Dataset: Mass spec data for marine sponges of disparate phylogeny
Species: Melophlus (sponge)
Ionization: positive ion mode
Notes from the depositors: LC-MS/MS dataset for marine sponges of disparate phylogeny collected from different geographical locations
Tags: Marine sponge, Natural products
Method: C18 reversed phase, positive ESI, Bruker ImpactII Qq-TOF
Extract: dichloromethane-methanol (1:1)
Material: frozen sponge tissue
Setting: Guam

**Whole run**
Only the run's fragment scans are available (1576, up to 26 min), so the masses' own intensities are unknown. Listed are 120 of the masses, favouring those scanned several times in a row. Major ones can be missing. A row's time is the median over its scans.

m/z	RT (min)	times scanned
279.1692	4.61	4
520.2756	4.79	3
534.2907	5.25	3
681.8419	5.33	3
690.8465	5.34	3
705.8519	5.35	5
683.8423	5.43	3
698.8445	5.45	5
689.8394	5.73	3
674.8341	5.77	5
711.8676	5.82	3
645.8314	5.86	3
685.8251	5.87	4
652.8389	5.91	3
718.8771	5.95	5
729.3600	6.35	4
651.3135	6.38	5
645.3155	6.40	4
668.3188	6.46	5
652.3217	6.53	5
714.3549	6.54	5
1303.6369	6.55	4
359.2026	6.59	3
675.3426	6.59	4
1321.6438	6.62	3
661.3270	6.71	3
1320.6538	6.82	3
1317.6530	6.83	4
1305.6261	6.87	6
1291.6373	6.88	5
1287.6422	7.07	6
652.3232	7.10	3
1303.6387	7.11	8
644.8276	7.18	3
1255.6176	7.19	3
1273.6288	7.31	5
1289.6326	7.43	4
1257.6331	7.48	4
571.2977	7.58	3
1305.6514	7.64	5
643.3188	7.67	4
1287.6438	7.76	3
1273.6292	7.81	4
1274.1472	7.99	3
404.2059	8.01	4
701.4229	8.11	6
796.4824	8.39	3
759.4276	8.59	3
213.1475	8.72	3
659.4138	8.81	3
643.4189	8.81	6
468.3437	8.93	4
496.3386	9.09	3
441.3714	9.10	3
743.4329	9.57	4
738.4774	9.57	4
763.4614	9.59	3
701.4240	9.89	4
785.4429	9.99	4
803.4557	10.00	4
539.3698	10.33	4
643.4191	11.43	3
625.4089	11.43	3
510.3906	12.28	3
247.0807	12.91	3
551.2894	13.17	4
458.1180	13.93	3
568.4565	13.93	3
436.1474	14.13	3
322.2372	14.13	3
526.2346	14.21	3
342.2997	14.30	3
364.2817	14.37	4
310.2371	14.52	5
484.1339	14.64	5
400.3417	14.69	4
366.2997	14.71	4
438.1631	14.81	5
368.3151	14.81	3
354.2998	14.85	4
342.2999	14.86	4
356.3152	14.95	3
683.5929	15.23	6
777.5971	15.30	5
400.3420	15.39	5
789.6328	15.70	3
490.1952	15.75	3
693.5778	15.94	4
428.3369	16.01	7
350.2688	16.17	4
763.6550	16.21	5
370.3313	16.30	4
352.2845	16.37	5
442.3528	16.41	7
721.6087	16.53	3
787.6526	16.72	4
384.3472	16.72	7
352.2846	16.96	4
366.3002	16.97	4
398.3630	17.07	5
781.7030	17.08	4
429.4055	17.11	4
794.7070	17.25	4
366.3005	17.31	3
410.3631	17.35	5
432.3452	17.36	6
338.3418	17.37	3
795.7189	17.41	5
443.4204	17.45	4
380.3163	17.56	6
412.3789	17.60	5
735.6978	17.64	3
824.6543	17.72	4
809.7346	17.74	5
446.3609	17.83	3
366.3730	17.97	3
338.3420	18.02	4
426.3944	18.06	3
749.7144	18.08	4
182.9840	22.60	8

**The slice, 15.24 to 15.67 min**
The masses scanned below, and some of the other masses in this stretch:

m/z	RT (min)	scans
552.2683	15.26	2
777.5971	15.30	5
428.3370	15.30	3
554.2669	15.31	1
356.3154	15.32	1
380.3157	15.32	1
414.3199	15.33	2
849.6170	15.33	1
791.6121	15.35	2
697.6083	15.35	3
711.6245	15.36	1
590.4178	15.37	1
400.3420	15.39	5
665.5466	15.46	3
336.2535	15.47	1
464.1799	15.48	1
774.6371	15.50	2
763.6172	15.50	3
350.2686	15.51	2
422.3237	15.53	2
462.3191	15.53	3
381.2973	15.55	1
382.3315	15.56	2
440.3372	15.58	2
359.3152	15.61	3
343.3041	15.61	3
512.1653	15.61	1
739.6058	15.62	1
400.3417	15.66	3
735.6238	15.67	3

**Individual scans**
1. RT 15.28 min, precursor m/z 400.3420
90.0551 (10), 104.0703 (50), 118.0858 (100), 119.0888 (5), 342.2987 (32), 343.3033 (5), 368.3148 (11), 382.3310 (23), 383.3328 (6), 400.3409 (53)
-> The ion is C23H46NO4+. Class: Carboxylic acids and derivatives.
Fragment ions:
90.0551 = C3H8NO2+
104.0703 = C4H10NO2+
118.0858 = C5H12NO2+
342.2987 = C20H40NO3+ (loss of C3H6O)
368.3148 = C22H42NO3+ (loss of CH4O)
382.3310 = C23H44NO3+ (loss of H2O)
400.3409 = C23H46NO4+ precursor

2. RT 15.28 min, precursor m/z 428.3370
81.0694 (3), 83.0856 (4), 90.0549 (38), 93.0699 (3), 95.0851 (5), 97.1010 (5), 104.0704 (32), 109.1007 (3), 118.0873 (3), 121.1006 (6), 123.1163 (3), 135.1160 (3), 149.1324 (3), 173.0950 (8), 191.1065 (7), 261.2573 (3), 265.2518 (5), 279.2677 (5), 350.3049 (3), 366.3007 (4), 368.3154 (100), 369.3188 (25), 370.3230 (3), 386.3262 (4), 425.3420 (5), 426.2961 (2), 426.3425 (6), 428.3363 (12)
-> The ion is C24H46NO5+.
Fragment ions:
90.0549 = C3H8NO2+
95.0851 = C7H11+
97.1010 = C7H13+
104.0704 = C4H10NO2+
121.1006 = C9H13+
173.0950 = C12H13O+
191.1065 = C12H15O2+
265.2518 = C18H33O+ (loss of C6H13NO4)
279.2677 = C19H35O+ (loss of C5H11NO4)
366.3007 = C22H40NO3+ (loss of C2H6O2)
368.3154 = C22H42NO3+ (loss of C2H4O2)
428.3363 = C24H46NO5+ precursor

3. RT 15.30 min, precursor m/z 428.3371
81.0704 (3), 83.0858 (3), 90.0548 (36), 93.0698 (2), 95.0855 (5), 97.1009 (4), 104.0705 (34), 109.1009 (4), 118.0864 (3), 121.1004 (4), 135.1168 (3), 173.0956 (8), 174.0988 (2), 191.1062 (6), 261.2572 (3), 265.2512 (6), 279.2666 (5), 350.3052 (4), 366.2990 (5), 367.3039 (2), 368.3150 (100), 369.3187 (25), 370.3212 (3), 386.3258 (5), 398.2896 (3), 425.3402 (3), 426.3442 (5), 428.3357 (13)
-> The ion is C24H46NO5+.
Fragment ions:
90.0548 = C3H8NO2+
95.0855 = C7H11+
104.0705 = C4H10NO2+
173.0956 = C12H13O+
191.1062 = C12H15O2+
265.2512 = C18H33O+ (loss of C6H13NO4)
279.2666 = C19H35O+ (loss of C5H11NO4)
366.2990 = C22H40NO3+ (loss of C2H6O2)
368.3150 = C22H42NO3+ (loss of C2H4O2)
386.3258 = C22H44NO4+ (loss of C2H2O)
428.3357 = C24H46NO5+ precursor

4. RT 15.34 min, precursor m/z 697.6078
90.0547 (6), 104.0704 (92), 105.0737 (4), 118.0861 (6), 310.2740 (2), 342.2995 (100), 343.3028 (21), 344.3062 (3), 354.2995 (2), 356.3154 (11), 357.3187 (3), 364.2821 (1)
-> Small ions: 118.0861 C5H12NO2+, 104.0704 C4H10NO2+, 90.0547 C3H8NO2+.

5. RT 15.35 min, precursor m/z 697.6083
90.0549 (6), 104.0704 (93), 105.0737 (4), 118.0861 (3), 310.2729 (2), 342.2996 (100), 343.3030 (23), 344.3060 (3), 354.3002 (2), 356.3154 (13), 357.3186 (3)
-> Small ions: 104.0704 C4H10NO2+, 90.0549 C3H8NO2+.

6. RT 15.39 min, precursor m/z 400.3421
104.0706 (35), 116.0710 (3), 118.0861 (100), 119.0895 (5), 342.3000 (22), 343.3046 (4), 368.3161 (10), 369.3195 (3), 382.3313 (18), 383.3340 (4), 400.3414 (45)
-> The ion is C23H46NO4+. Class: Carboxylic acids and derivatives.
Fragment ions:
104.0706 = C4H10NO2+
118.0861 = C5H12NO2+
342.3000 = C20H40NO3+ (loss of C3H6O)
368.3161 = C22H42NO3+ (loss of CH4O)
382.3313 = C23H44NO3+ (loss of H2O)
400.3414 = C23H46NO4+ precursor

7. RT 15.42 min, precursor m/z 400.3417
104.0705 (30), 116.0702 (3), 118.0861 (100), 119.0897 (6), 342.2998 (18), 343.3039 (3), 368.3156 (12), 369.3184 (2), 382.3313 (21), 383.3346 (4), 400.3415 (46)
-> The ion is C23H46NO4+. Class: Carboxylic acids and derivatives.
Fragment ions:
104.0705 = C4H10NO2+
118.0861 = C5H12NO2+
342.2998 = C20H40NO3+ (loss of C3H6O)
368.3156 = C22H42NO3+ (loss of CH4O)
382.3313 = C23H44NO3+ (loss of H2O)
400.3415 = C23H46NO4+ precursor

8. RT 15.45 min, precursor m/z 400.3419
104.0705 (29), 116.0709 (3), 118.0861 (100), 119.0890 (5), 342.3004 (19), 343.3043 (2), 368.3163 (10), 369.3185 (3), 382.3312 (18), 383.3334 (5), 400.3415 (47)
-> The ion is C23H46NO4+. Class: Carboxylic acids and derivatives.
Fragment ions:
104.0705 = C4H10NO2+
118.0861 = C5H12NO2+
342.3004 = C20H40NO3+ (loss of C3H6O)
368.3163 = C22H42NO3+ (loss of CH4O)
382.3312 = C23H44NO3+ (loss of H2O)
400.3415 = C23H46NO4+ precursor

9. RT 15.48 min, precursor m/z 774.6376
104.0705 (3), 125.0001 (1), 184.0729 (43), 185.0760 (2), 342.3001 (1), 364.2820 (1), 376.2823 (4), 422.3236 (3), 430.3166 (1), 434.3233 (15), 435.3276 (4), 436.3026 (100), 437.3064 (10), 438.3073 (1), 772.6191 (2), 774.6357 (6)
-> The ion is C44H89NO7P+. Some main peaks are unassigned, so the spectrum may be mixed.

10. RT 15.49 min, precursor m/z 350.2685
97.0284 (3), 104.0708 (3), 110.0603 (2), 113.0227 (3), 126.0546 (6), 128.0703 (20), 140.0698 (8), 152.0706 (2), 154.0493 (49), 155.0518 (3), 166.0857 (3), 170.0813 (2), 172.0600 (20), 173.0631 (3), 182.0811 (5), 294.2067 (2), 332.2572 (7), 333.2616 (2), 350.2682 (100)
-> Ion C21H36NO3+, likely [M+H]+ of C21H35NO3; structure open.
Fragment ions:
97.0284 = C5H5O2+
104.0708 = C4H10NO2+
113.0227 = C5H5O3+
126.0546 = C6H8NO2+
128.0703 = C6H10NO2+
140.0698 = C7H10NO2+
154.0493 = C7H8NO3+ (loss of C14H28)
166.0857 = C9H12NO2+ (loss of C12H24O)
170.0813 = C8H12NO3+ (loss of C13H24)
182.0811 = C9H12NO3+ (loss of C12H24)
332.2572 = C21H34NO2+ (loss of H2O)
350.2682 = C21H36NO3+ precursor

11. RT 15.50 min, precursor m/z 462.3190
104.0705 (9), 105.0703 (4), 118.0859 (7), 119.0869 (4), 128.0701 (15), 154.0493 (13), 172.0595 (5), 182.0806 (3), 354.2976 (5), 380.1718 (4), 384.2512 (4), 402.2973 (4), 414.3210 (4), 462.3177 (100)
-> Tentative composition C25H45NNaO5+. This ion alone may not settle the call.
Fragment ions:
104.0705 = C4H10NO2+
105.0703 = C8H9+
118.0859 = C5H12NO2+
128.0701 = C6H10NO2+
154.0493 = C7H8NO3+
172.0595 = C7H10NO4+
182.0806 = C9H12NO3+
402.2973 = C23H41NNaO3+ (loss of C2H4O2)
414.3210 = C23H44NO5+ (loss of C2HNa)
462.3177 = C25H45NNaO5+ precursor

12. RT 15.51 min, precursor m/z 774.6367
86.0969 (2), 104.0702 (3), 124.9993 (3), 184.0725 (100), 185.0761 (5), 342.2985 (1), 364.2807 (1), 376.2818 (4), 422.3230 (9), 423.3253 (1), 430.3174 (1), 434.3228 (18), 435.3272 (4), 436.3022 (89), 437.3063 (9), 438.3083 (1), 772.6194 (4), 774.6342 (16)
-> Lipid: PC O-36:1 (C44H88NO7P, [M+H]+).
Fragment ions:
184.0725 = C5H15NO4P+
422.3230 = C25H44NO4+
774.6342 = C44H89NO7P+ precursor

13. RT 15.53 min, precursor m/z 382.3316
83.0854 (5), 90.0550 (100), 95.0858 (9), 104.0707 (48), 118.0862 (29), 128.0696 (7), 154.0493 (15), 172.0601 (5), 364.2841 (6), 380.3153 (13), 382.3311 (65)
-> A weak lead: FA 20:1 amide of alanine, C23H43NO3, [M+H]+.
Fragment ions:
83.0854 = C6H11+
90.0550 = C3H8NO2+
95.0858 = C7H11+
104.0707 = C4H10NO2+
118.0862 = C5H12NO2+
128.0696 = C6H10NO2+
382.3311 = C23H44NO3+ precursor

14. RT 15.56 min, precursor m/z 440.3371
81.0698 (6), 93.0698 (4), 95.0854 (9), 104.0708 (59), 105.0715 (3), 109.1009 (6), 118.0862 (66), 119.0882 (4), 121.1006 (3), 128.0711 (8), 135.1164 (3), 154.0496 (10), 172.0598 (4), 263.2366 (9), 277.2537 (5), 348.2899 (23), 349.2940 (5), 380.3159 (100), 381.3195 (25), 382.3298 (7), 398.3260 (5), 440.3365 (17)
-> Tentative composition C25H46NO5+.
Fragment ions:
81.0698 = C6H9+
93.0698 = C7H9+
95.0854 = C7H11+
104.0708 = C4H10NO2+
109.1009 = C8H13+
118.0862 = C5H12NO2+
128.0711 = C6H10NO2+
154.0496 = C7H8NO3+
172.0598 = C7H10NO4+
263.2366 = C18H31O+ (loss of C7H15NO4)
277.2537 = C19H33O+ (loss of C6H13NO4)
348.2899 = C22H38NO2+ (loss of C3H8O3)
380.3159 = C23H42NO3+ (loss of C2H4O2)
382.3298 = C23H44NO3+ (loss of C2H2O2)
398.3260 = C23H44NO4+ (loss of C2H2O)
440.3365 = C25H46NO5+ precursor

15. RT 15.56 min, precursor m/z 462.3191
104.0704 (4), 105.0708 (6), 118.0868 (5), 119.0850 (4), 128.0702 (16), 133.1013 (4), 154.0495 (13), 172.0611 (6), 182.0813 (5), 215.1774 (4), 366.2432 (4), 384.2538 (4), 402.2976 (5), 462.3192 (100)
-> Tentative composition C25H45NNaO5+. This ion alone may not settle the call.
Fragment ions:
104.0704 = C4H10NO2+
118.0868 = C5H12NO2+
119.0850 = C9H11+
128.0702 = C6H10NO2+
133.1013 = C10H13+
154.0495 = C7H8NO3+
172.0611 = C7H10NO4+
182.0813 = C9H12NO3+
402.2976 = C23H41NNaO3+ (loss of C2H4O2)
462.3192 = C25H45NNaO5+ precursor

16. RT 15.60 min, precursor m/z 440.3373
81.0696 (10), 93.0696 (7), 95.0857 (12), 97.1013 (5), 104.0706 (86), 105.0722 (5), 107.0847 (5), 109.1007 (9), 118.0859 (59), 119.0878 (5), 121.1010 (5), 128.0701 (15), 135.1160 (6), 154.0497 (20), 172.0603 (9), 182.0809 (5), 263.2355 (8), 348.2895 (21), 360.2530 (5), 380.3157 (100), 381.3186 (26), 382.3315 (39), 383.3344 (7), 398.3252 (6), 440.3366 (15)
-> Tentative composition C25H46NO5+.
Fragment ions:
81.0696 = C6H9+
93.0696 = C7H9+
95.0857 = C7H11+
97.1013 = C7H13+
104.0706 = C4H10NO2+
107.0847 = C8H11+
109.1007 = C8H13+
118.0859 = C5H12NO2+
121.1010 = C9H13+
128.0701 = C6H10NO2+
135.1160 = C10H15+
154.0497 = C7H8NO3+
172.0603 = C7H10NO4+
182.0809 = C9H12NO3+
263.2355 = C18H31O+ (loss of C7H15NO4)
348.2895 = C22H38NO2+ (loss of C3H8O3)
360.2530 = C22H34NO3+
380.3157 = C23H42NO3+ (loss of C2H4O2)
382.3315 = C23H44NO3+ (loss of C2H2O2)
398.3252 = C23H44NO4+ (loss of C2H2O)
440.3366 = C25H46NO5+ precursor

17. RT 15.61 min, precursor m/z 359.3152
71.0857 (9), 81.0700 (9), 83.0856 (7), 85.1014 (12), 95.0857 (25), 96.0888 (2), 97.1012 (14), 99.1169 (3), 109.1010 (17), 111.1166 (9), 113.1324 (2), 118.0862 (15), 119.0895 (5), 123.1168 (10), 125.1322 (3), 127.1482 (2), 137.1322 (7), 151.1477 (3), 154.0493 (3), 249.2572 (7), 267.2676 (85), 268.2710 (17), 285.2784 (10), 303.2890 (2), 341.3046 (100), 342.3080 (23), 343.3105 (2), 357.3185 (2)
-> Likely the lipid MG 18:0 (C21H42O4, [M+H]+).
Fragment ions:
71.0857 = C5H11+
81.0700 = C6H9+
83.0856 = C6H11+
85.1014 = C6H13+
95.0857 = C7H11+
97.1012 = C7H13+
109.1010 = C8H13+
111.1166 = C8H15+
123.1168 = C9H15+
137.1322 = C10H17+
249.2572 = C18H33+
267.2676 = C18H35O+ (loss of C3H8O3)
285.2784 = C18H37O2+ (loss of C3H6O2)
341.3046 = C21H41O3+ (loss of H2O)

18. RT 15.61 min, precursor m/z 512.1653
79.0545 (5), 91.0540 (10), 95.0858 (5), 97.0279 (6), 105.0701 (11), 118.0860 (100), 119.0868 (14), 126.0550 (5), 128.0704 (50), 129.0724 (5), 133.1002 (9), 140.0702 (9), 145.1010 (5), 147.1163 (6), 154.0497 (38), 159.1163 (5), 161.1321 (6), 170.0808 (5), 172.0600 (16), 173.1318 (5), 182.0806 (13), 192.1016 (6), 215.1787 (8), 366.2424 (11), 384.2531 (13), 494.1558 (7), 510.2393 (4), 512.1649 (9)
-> Small ions: 161.1321 C12H17+, 159.1163 C12H15+, 147.1163 C11H15+, 133.1002 C10H13+, 118.0860 C5H12NO2+, 105.0701 C8H9+, 95.0858 C7H11+, 91.0540 C7H7+.

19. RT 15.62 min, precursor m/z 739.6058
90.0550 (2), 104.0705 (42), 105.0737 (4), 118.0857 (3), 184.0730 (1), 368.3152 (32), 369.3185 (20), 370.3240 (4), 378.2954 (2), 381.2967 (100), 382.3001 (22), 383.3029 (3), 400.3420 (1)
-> Comes out with scan 17, and the two masses fit one molecule, C21H42O4, as [M+H]+ there and [2M+Na]+ here. So this ion is probably C42H84NaO8+.

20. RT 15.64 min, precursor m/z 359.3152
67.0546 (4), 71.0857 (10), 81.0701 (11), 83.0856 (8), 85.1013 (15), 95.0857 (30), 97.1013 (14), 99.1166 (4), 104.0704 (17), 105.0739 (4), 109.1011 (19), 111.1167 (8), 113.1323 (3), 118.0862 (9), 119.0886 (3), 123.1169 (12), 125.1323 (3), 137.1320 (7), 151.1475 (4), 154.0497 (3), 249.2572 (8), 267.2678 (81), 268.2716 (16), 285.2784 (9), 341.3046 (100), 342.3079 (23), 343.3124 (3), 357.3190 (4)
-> Likely the lipid MG 18:0 (C21H42O4, [M+H]+).
Fragment ions:
67.0546 = C5H7+
71.0857 = C5H11+
81.0701 = C6H9+
83.0856 = C6H11+
85.1013 = C6H13+
95.0857 = C7H11+
97.1013 = C7H13+
109.1011 = C8H13+
111.1167 = C8H15+
123.1169 = C9H15+
137.1320 = C10H17+
249.2572 = C18H33+
267.2678 = C18H35O+ (loss of C3H8O3)
285.2784 = C18H37O2+ (loss of C3H6O2)
341.3046 = C21H41O3+ (loss of H2O)

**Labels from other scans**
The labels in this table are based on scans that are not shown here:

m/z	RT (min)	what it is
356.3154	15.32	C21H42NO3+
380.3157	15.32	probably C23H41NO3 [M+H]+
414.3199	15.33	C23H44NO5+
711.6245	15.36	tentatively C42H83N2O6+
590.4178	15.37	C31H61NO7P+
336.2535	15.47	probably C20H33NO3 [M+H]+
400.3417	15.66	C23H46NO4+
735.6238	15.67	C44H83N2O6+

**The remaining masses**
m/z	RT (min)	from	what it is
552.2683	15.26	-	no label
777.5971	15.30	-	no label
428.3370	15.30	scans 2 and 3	C24H46NO5+
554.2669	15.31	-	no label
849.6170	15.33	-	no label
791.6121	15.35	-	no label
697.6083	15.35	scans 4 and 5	no label
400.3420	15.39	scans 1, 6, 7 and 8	C23H46NO4+
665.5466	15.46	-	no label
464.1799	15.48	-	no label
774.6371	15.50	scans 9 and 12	PC O-36:1, C44H88NO7P [M+H]+
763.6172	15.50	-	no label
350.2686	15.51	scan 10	probably C21H35NO3 [M+H]+
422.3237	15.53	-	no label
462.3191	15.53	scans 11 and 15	tentatively C25H45NNaO5+
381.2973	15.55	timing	probably [M+Na]+ of the molecule that gives 359.3152 (likely MG 18:0)
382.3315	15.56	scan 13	tentatively FA 20:1 amide of alanine, C23H43NO3 [M+H]+
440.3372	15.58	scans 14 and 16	tentatively C25H46NO5+
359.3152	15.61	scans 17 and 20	likely MG 18:0, C21H42O4 [M+H]+
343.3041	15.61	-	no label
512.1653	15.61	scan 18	no label
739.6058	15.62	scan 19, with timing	probably [2M+Na]+ of the molecule that gives 359.3152 (likely MG 18:0)

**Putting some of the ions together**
- At 15.61 min, 3 masses probably come from one molecule, likely MG 18:0 (C21H42O4): 359.3152 [M+H]+, 381.2973 [M+Na]+ and 739.6058 [2M+Na]+.